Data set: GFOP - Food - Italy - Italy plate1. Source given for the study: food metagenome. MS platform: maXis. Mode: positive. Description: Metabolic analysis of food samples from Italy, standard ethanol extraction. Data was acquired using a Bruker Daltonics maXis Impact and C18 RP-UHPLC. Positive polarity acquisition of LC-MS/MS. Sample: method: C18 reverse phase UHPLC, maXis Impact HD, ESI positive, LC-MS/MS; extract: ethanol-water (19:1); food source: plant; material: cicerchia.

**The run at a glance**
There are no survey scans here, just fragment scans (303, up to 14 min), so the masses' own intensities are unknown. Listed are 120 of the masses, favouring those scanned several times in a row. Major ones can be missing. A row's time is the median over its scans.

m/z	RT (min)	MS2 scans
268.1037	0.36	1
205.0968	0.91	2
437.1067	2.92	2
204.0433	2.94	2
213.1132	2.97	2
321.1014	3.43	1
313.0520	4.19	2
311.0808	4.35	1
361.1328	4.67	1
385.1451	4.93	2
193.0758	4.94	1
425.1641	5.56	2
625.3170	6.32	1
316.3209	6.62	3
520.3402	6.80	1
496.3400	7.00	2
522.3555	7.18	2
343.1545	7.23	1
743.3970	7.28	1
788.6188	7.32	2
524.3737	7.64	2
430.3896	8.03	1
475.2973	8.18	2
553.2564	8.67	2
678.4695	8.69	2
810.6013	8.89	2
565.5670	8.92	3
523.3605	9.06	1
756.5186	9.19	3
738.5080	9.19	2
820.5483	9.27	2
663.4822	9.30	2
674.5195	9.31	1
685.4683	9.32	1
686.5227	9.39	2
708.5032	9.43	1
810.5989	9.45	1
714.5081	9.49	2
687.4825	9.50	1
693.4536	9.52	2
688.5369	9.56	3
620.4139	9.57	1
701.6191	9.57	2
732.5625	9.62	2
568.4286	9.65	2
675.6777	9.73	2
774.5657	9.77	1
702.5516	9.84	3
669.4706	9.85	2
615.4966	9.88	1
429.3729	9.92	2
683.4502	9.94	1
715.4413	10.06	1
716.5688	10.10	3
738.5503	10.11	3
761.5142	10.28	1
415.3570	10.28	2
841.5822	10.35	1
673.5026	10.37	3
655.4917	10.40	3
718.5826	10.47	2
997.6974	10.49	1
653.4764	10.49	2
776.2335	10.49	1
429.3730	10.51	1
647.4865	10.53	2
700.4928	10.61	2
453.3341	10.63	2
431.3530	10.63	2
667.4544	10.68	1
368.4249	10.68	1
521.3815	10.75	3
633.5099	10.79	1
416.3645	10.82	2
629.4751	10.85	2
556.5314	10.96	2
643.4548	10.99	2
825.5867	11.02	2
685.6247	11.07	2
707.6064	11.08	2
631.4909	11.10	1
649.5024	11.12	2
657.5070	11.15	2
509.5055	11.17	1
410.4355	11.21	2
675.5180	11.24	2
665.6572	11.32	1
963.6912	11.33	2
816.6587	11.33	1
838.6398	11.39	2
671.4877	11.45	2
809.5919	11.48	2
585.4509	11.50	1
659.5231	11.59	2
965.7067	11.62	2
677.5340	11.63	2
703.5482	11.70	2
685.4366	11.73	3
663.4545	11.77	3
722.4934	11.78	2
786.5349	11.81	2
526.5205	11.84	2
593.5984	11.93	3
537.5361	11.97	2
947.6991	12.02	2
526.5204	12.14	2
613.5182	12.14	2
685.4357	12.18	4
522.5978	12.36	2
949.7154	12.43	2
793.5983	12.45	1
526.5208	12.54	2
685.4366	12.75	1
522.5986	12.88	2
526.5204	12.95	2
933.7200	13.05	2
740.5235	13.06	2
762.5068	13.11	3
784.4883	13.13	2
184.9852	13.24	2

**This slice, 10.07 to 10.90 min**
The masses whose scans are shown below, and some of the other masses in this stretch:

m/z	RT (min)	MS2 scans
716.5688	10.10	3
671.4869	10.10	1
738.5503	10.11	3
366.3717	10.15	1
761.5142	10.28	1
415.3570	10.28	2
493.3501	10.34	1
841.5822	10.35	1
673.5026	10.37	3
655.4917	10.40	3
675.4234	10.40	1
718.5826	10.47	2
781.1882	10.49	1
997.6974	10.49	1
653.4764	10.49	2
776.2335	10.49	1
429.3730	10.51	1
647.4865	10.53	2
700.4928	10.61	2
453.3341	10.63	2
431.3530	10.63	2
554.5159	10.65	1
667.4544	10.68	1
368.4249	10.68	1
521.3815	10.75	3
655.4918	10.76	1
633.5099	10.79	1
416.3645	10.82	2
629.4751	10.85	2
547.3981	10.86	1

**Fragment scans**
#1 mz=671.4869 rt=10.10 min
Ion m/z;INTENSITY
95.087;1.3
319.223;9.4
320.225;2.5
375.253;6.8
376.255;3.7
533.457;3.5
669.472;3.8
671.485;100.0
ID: Ion formula probably C39H68NaO7+.
Fragment ions:
m/z 671.485 C39H68NaO7+ (precursor)
m/z 533.457 C34H61O4+ loss of C5H7NaO3
m/z 375.253 C23H35O4+
m/z 319.223 C18H32NaO3+

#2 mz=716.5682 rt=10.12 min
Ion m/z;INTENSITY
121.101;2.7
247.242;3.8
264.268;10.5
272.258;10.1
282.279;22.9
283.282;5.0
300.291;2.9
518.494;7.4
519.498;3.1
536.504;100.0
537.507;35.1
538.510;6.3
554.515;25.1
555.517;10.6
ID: Ion C40H78NO9+, likely [M+H]+ of C40H77NO9; structure open. Likely class: Sphingolipids.
Fragment ions:
m/z 554.515 C34H68NO4+ loss of C6H10O5
m/z 536.504 C34H66NO3+ loss of C6H12O6
m/z 518.494 C34H64NO2+ loss of C6H14O7
m/z 282.279 C18H36NO+
m/z 272.258 C16H34NO2+
m/z 264.268 C18H34N+

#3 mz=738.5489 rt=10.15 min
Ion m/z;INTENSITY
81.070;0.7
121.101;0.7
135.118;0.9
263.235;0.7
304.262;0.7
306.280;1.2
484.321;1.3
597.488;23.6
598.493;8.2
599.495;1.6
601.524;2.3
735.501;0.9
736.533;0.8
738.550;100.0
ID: Appears at about the same time as scan 2, and the two masses fit one molecule, C40H77NO9, as [M+H]+ there and [M+Na]+ here. Probably HexCer 34:1;O3, C40H77NO9, as [M+Na]+. Another ion of the same compound would help confirm this.
Fragment ions:
m/z 738.550 C40H77NNaO9+ (precursor)
m/z 484.321 C24H47NNaO7+
m/z 306.280 C20H36NO+

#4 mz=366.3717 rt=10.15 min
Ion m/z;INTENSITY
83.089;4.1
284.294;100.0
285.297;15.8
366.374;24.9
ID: [M+H]+ of C24H47NO; a weak lead is N-cyclohexyloctadecanamide, CCCCCCCCCCCCCCCCCC(=O)NC1CCCCC1 or something close to it.
Fragment ions:
m/z 366.374 C24H48NO+ (precursor)
m/z 284.294 C18H38NO+ loss of C6H10

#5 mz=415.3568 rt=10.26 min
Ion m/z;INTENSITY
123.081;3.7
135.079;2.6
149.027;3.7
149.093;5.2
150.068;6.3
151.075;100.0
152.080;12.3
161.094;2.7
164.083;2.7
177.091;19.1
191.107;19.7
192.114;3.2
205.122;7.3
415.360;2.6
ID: Ion formula probably C28H47O2+. Likely class: Prenol lipids.
Fragment ions:
m/z 415.360 C28H47O2+ (precursor)
m/z 205.122 C13H17O2+
m/z 191.107 C12H15O2+
m/z 177.091 C11H13O2+
m/z 151.075 C9H11O2+
Structure candidates for C28H46O2 [M+H]+, most likely first:
0.28 CC(C)=CCCC(C)CCCC(C)CCCC1(C)CCc2cc(O)c(C)c(C)c2O1
0.13 CC(C)=CCCC(C)CCCC(C)CCCC1(C)CCc2c(C)c(O)cc(C)c2O1
0.59 other

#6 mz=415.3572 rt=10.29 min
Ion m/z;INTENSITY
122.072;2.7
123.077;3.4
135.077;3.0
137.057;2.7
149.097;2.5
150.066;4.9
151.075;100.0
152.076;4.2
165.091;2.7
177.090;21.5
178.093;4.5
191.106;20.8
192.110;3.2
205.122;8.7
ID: Ion formula probably C28H47O2+.
Fragment ions:
m/z 205.122 C13H17O2+
m/z 191.106 C12H15O2+
m/z 177.090 C11H13O2+
m/z 151.075 C9H11O2+
Structure candidates for C28H46O2 [M+H]+, most likely first:
0.28 CC(C)=CCCC(C)CCCC(C)CCCC1(C)CCc2cc(O)c(C)c(C)c2O1
0.13 CC(C)=CCCC(C)CCCC(C)CCCC1(C)CCc2c(C)c(O)cc(C)c2O1
0.59 other

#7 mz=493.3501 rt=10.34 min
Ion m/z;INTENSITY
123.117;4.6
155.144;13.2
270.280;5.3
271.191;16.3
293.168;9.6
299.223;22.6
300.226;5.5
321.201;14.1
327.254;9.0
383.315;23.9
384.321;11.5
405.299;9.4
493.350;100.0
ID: Ion C27H50NaO6+, likely [M+Na]+ of C27H50O6; structure open. Likely class: Glycerolipids.
Fragment ions:
m/z 493.350 C27H50NaO6+ (precursor)
m/z 327.254 C19H35O4+ loss of C8H15NaO2
m/z 321.201 C17H30NaO4+ loss of C10H20O2
m/z 271.191 C15H27O4+
m/z 123.117 C9H15+

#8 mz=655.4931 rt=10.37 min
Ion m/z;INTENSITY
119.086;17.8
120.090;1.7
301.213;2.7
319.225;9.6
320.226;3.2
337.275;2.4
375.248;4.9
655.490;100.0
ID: Ion formula probably C39H68NaO6+.
Fragment ions:
m/z 655.490 C39H68NaO6+ (precursor)
m/z 375.248 C21H36NaO4+
m/z 337.275 C21H37O3+
m/z 301.213 C18H30NaO2+
m/z 119.086 C9H11+

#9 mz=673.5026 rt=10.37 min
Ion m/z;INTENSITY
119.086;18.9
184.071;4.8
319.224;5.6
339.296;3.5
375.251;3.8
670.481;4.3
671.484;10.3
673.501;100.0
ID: Ion formula probably C39H70NaO7+. Another ion of the same compound would help confirm this.
Fragment ions:
m/z 673.501 C39H70NaO7+ (precursor)
m/z 119.086 C9H11+

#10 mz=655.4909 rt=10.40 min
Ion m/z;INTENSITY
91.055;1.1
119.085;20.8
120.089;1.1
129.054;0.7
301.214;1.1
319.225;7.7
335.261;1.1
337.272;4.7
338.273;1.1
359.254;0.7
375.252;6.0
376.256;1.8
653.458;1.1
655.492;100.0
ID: Ion formula probably C39H68NaO6+.
Fragment ions:
m/z 655.492 C39H68NaO6+ (precursor)
m/z 119.085 C9H11+
m/z 91.055 C7H7+

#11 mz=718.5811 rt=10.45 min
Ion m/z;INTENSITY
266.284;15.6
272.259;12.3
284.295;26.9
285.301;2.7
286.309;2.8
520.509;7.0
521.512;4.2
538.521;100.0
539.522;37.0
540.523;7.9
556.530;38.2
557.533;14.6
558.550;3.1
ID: A weak lead: HexCer 34:0;O3, C40H79NO9, [M+H]+.
Fragment ions:
m/z 556.530 C34H70NO4+ loss of C6H10O5
m/z 538.521 C34H68NO3+ loss of C6H12O6
m/z 520.509 C34H66NO2+ loss of C6H14O7
m/z 284.295 C18H38NO+
m/z 272.259 C16H34NO2+
m/z 266.284 C18H36N+

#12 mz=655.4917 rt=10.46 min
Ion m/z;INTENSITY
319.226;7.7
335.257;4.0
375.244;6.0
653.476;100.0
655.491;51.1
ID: Ion formula probably C39H68NaO6+. A better scan would help confirm this.

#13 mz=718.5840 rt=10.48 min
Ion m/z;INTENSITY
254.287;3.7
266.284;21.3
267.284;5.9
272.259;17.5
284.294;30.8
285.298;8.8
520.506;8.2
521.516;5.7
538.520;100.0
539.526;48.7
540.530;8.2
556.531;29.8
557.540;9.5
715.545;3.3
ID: Probably HexCer 34:0;O3, C40H79NO9, as [M+H]+.
Fragment ions:
m/z 556.531 C34H70NO4+ loss of C6H10O5
m/z 538.520 C34H68NO3+ loss of C6H12O6
m/z 520.506 C34H66NO2+ loss of C6H14O7
m/z 284.294 C18H38NO+
m/z 272.259 C16H34NO2+
m/z 266.284 C18H36N+

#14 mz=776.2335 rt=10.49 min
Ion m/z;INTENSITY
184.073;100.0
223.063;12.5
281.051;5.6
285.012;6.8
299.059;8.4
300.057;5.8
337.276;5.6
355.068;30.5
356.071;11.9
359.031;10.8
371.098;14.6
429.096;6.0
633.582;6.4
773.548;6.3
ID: Likely siloxane background ion.

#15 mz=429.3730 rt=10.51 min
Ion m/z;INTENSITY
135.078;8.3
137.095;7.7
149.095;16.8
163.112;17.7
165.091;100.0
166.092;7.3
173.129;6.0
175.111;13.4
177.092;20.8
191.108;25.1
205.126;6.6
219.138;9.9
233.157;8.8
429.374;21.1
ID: Ion formula C29H49O2+; adduct and structure open. A better scan would help confirm this.
Fragment ions:
m/z 429.374 C29H49O2+ (precursor)
m/z 219.138 C14H19O2+
m/z 175.111 C12H15O+
m/z 165.091 C10H13O2+
m/z 163.112 C11H15O+
m/z 149.095 C10H13O+

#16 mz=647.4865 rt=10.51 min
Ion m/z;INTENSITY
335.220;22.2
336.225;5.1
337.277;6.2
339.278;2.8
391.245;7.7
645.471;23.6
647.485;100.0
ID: Ion C37H68NaO7+, likely [M+Na]+ of C37H68O7; structure open.

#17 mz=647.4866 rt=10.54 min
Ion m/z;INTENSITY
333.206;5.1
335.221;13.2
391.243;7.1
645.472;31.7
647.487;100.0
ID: Ion formula probably C37H68NaO7+.

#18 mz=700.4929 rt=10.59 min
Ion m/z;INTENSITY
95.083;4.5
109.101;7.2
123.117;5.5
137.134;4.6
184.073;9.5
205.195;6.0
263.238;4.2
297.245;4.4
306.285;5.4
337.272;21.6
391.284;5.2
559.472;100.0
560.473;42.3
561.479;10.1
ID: Ion formula C38H71NO8P+; adduct and structure open. Likely class: Glycerophospholipids.
Fragment ions:
m/z 559.472 C36H63O4+ loss of C2H8NO4P
m/z 391.284 C24H39O4+
m/z 337.272 C21H37O3+
m/z 263.238 C18H31O+
m/z 205.195 C15H25+
m/z 184.073 C5H15NO4P+
m/z 123.117 C9H15+
m/z 109.101 C8H13+

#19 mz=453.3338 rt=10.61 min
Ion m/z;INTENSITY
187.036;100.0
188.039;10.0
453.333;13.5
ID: Ion formula probably C28H46NaO3+.
Fragment ions:
m/z 453.333 C28H46NaO3+ (precursor)
m/z 187.036 C9H8NaO3+
Structure candidates for C28H46O3 [M+Na]+, most likely first:
0.11 Cc1c(O)cc2c(c1C=O)OC(C)(CCCC(C)CCCC(C)CCCC(C)C)CC2
0.10 Cc1cc(O)c(C=O)c2c1OC(C)(CCCC(C)CCCC(C)CCCC(C)C)CC2
0.06 CC(=O)c1c(O)ccc2c1OC(C)(CCCC(C)CCCC(C)CCCC(C)C)CC2
0.04 CC(=O)c1cc2c(cc1O)OC(C)(CCCC(C)CCCC(C)CCCC(C)C)CC2
0.69 other

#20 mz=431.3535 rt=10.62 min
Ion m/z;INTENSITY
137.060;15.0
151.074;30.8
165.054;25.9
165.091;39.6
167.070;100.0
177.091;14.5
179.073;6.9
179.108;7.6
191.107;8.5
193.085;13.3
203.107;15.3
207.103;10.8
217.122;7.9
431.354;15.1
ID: Ion formula probably C28H47O3+. A better scan would help confirm this.
Fragment ions:
m/z 431.354 C28H47O3+ (precursor)
m/z 217.122 C14H17O2+
m/z 203.107 C13H15O2+
m/z 193.085 C11H13O3+
m/z 191.107 C12H15O2+
m/z 177.091 C11H13O2+
m/z 167.070 C9H11O3+
m/z 165.091 C10H13O2+
m/z 165.054 C9H9O3+
m/z 137.060 C8H9O2+
Structure candidates for C28H46O3 [M+H]+, most likely first:
0.07 CC1=C(C)C2=C(CCC(C)(CCCC(C)CCCC(C)CCCC(C)C)O2)C(=O)C1=O
0.04 CC(=CCC1=C(O)C(C)=C(C)C(=O)C1=O)CCCC(C)CCCC(C)CCCC(C)C
0.03 Cc1c(O)cc2c(c1C)OC(C)(CCCC(C)CCCC(C)CCCC(C)C)CC2=O
0.86 other

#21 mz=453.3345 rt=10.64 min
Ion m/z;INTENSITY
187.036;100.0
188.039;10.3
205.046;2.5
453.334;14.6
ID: Ion formula probably C28H46NaO3+.
Fragment ions:
m/z 453.334 C28H46NaO3+ (precursor)
m/z 187.036 C9H8NaO3+
Structure candidates for C28H46O3 [M+Na]+, most likely first:
0.11 Cc1c(O)cc2c(c1C=O)OC(C)(CCCC(C)CCCC(C)CCCC(C)C)CC2
0.10 Cc1cc(O)c(C=O)c2c1OC(C)(CCCC(C)CCCC(C)CCCC(C)C)CC2
0.06 CC(=O)c1c(O)ccc2c1OC(C)(CCCC(C)CCCC(C)CCCC(C)C)CC2
0.04 CC(=O)c1cc2c(cc1O)OC(C)(CCCC(C)CCCC(C)CCCC(C)C)CC2
0.69 other

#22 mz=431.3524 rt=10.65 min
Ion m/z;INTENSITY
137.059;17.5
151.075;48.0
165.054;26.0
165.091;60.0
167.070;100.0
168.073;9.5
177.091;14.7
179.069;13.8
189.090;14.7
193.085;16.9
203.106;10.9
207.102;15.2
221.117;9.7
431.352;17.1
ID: Ion C28H47O3+, likely [M+H]+ of C28H46O3; structure open.
Fragment ions:
m/z 431.352 C28H47O3+ (precursor)
m/z 221.117 C13H17O3+
m/z 207.102 C12H15O3+
m/z 203.106 C13H15O2+
m/z 193.085 C11H13O3+
m/z 189.090 C12H13O2+
m/z 179.069 C10H11O3+
m/z 177.091 C11H13O2+
m/z 167.070 C9H11O3+
m/z 165.091 C10H13O2+
m/z 165.054 C9H9O3+
m/z 151.075 C9H11O2+
m/z 137.059 C8H9O2+
Structure candidates for C28H46O3 [M+H]+, most likely first:
0.11 CC1=C(C)C2=C(CCC(C)(CCCC(C)CCCC(C)CCCC(C)C)O2)C(=O)C1=O
0.06 CC(=CCC1=C(O)C(C)=C(C)C(=O)C1=O)CCCC(C)CCCC(C)CCCC(C)C
0.05 Cc1c(O)cc2c(c1C)OC(C)(CCCC(C)CCCC(C)CCCC(C)C)CC2=O
0.03 Cc1c(O)cc2c(c1C=O)OC(C)(CCCC(C)CCCC(C)CCCC(C)C)CC2
0.75 other

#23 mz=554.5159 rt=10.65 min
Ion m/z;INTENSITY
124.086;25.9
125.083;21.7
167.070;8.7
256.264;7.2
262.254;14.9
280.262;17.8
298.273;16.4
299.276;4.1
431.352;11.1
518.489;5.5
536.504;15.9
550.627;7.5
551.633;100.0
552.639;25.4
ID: Ion formula C34H68NO4+; adduct and structure open. Much of the strong signal is not assigned to this ion.

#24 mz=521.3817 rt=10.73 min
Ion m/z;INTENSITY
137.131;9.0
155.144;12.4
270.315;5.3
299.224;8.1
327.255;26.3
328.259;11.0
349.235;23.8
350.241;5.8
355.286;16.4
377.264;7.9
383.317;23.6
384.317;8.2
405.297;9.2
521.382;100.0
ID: Ion formula C29H54NaO6+; adduct and structure open. Likely class: Glycerolipids.
Fragment ions:
m/z 521.382 C29H54NaO6+ (precursor)
m/z 405.297 C23H42NaO4+ loss of C6H12O2
m/z 383.317 C23H43O4+ loss of C6H11NaO2
m/z 377.264 C21H38NaO4+ loss of C8H16O2
m/z 355.286 C21H39O4+ loss of C8H15NaO2
m/z 349.235 C19H34NaO4+ loss of C10H20O2

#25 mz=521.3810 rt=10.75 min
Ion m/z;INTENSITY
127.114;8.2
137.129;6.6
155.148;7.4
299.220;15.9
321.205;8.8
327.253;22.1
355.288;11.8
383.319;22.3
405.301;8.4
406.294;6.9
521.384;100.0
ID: Ion formula C29H54NaO6+; adduct and structure open. A better scan would help confirm this.

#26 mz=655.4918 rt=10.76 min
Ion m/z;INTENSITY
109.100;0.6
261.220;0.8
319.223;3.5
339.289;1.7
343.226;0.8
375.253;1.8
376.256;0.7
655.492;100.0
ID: Ion C39H68NaO6+, likely [M+Na]+ of C39H68O6; structure open. A better scan would help confirm this.
Fragment ions:
m/z 655.492 C39H68NaO6+ (precursor)
m/z 375.253 C23H35O4+
m/z 343.226 C22H31O3+
m/z 339.289 C21H39O3+
m/z 319.223 C18H32NaO3+
m/z 261.220 C18H29O+
m/z 109.100 C8H13+

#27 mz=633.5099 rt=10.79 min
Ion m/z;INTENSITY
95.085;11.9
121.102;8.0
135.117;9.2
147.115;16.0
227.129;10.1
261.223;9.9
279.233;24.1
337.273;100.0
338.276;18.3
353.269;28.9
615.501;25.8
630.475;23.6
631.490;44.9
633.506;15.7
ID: Appears at about the same time as scan 26, and the two masses fit one molecule, C39H68O6, as [M+Na]+ there and [M+H]+ here. The ion is then C39H69O6+.
Fragment ions:
m/z 633.506 C39H69O6+ (precursor)
m/z 615.501 C39H67O5+ loss of H2O
m/z 353.269 C21H37O4+
m/z 337.273 C21H37O3+
m/z 135.117 C10H15+
m/z 121.102 C9H13+
m/z 95.085 C7H11+

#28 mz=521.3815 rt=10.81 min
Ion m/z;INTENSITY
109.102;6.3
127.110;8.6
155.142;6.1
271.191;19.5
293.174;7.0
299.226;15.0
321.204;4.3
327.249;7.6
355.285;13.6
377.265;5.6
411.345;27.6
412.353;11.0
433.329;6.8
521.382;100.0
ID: Ion C29H54NaO6+, likely [M+Na]+ of C29H54O6; structure open.
Fragment ions:
m/z 521.382 C29H54NaO6+ (precursor)
m/z 377.265 C21H38NaO4+ loss of C8H16O2
m/z 355.285 C21H39O4+ loss of C8H15NaO2
m/z 327.249 C17H36NaO4+ loss of C12H18O2
m/z 321.204 C17H30NaO4+
m/z 271.191 C15H27O4+
m/z 155.142 C10H19O+
m/z 109.102 C8H13+

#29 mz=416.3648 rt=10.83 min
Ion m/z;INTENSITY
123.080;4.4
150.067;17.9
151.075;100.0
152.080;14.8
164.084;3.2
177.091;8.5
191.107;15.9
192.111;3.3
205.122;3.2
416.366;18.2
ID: Ranked ion formulas (unconfirmed): C24H51NO2P+ 0.11.

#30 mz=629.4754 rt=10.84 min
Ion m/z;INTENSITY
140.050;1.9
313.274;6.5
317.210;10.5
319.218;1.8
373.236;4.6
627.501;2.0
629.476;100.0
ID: Ion formula probably C37H66NaO6+.
Fragment ions:
m/z 629.476 C37H66NaO6+ (precursor)
m/z 373.236 C21H34NaO4+
m/z 313.274 C19H37O3+

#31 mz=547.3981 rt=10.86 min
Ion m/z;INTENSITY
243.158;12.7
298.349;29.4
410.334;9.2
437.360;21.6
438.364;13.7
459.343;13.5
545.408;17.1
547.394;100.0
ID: Ion formula C31H56NaO6+; adduct and structure open.

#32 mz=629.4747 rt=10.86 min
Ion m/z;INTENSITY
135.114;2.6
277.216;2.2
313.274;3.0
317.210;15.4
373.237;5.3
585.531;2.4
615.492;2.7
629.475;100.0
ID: Ion formula probably C37H66NaO6+.
Fragment ions:
m/z 629.475 C37H66NaO6+ (precursor)
m/z 313.274 C19H37O3+
m/z 277.216 C18H29O2+

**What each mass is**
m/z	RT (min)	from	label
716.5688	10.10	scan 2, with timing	probably [M+H]+ of the molecule that gives 738.5503 (likely HexCer 34:1;O3)
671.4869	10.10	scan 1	tentatively C39H68NaO7+
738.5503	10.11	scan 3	likely HexCer 34:1;O3, C40H77NO9 [M+Na]+
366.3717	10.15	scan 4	tentatively N-cyclohexyloctadecanamide or an isomer, C24H47NO [M+H]+, usually a lab contaminant
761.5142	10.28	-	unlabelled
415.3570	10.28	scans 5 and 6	tentatively C28H47O2+
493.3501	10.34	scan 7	probably C27H50O6 [M+Na]+
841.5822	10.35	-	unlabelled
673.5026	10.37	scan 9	tentatively C39H70NaO7+
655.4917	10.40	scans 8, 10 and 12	tentatively C39H68NaO6+
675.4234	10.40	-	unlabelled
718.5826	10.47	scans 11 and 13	likely HexCer 34:0;O3, C40H79NO9 [M+H]+
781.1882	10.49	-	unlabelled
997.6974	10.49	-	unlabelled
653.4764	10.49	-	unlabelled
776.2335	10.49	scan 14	probably a siloxane background ion
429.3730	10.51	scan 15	probably C29H49O2+
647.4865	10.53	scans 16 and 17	probably C37H68O7 [M+Na]+
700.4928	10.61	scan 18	C38H71NO8P+
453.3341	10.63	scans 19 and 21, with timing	probably [M+Na]+ of the molecule that gives 431.3530 (C28H46O3)
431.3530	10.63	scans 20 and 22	probably C28H46O3 [M+H]+
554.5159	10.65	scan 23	probably C34H68NO4+ (the spectrum may be mixed)
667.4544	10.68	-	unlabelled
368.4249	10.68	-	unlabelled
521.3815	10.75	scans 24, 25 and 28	probably C29H54O6 [M+Na]+
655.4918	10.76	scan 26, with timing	probably [M+Na]+ of the molecule that gives 633.5099 (C39H68O6)
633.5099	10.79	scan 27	probably C39H68O6 [M+H]+
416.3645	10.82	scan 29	unlabelled
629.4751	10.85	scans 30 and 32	tentatively C37H66NaO6+
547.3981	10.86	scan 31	probably C31H56NaO6+

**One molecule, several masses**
- At 10.11 min, 2 masses probably come from one molecule, likely HexCer 34:1;O3 (C40H77NO9): 738.5503 [M+Na]+ and 716.5688 [M+H]+.
- At 10.63 min, 2 masses probably come from one molecule, C28H46O3: 431.3530 [M+H]+ and 453.3341 [M+Na]+.
- At 10.79 min, 2 masses probably come from one molecule, C39H68O6: 633.5099 [M+H]+ and 655.4918 [M+Na]+.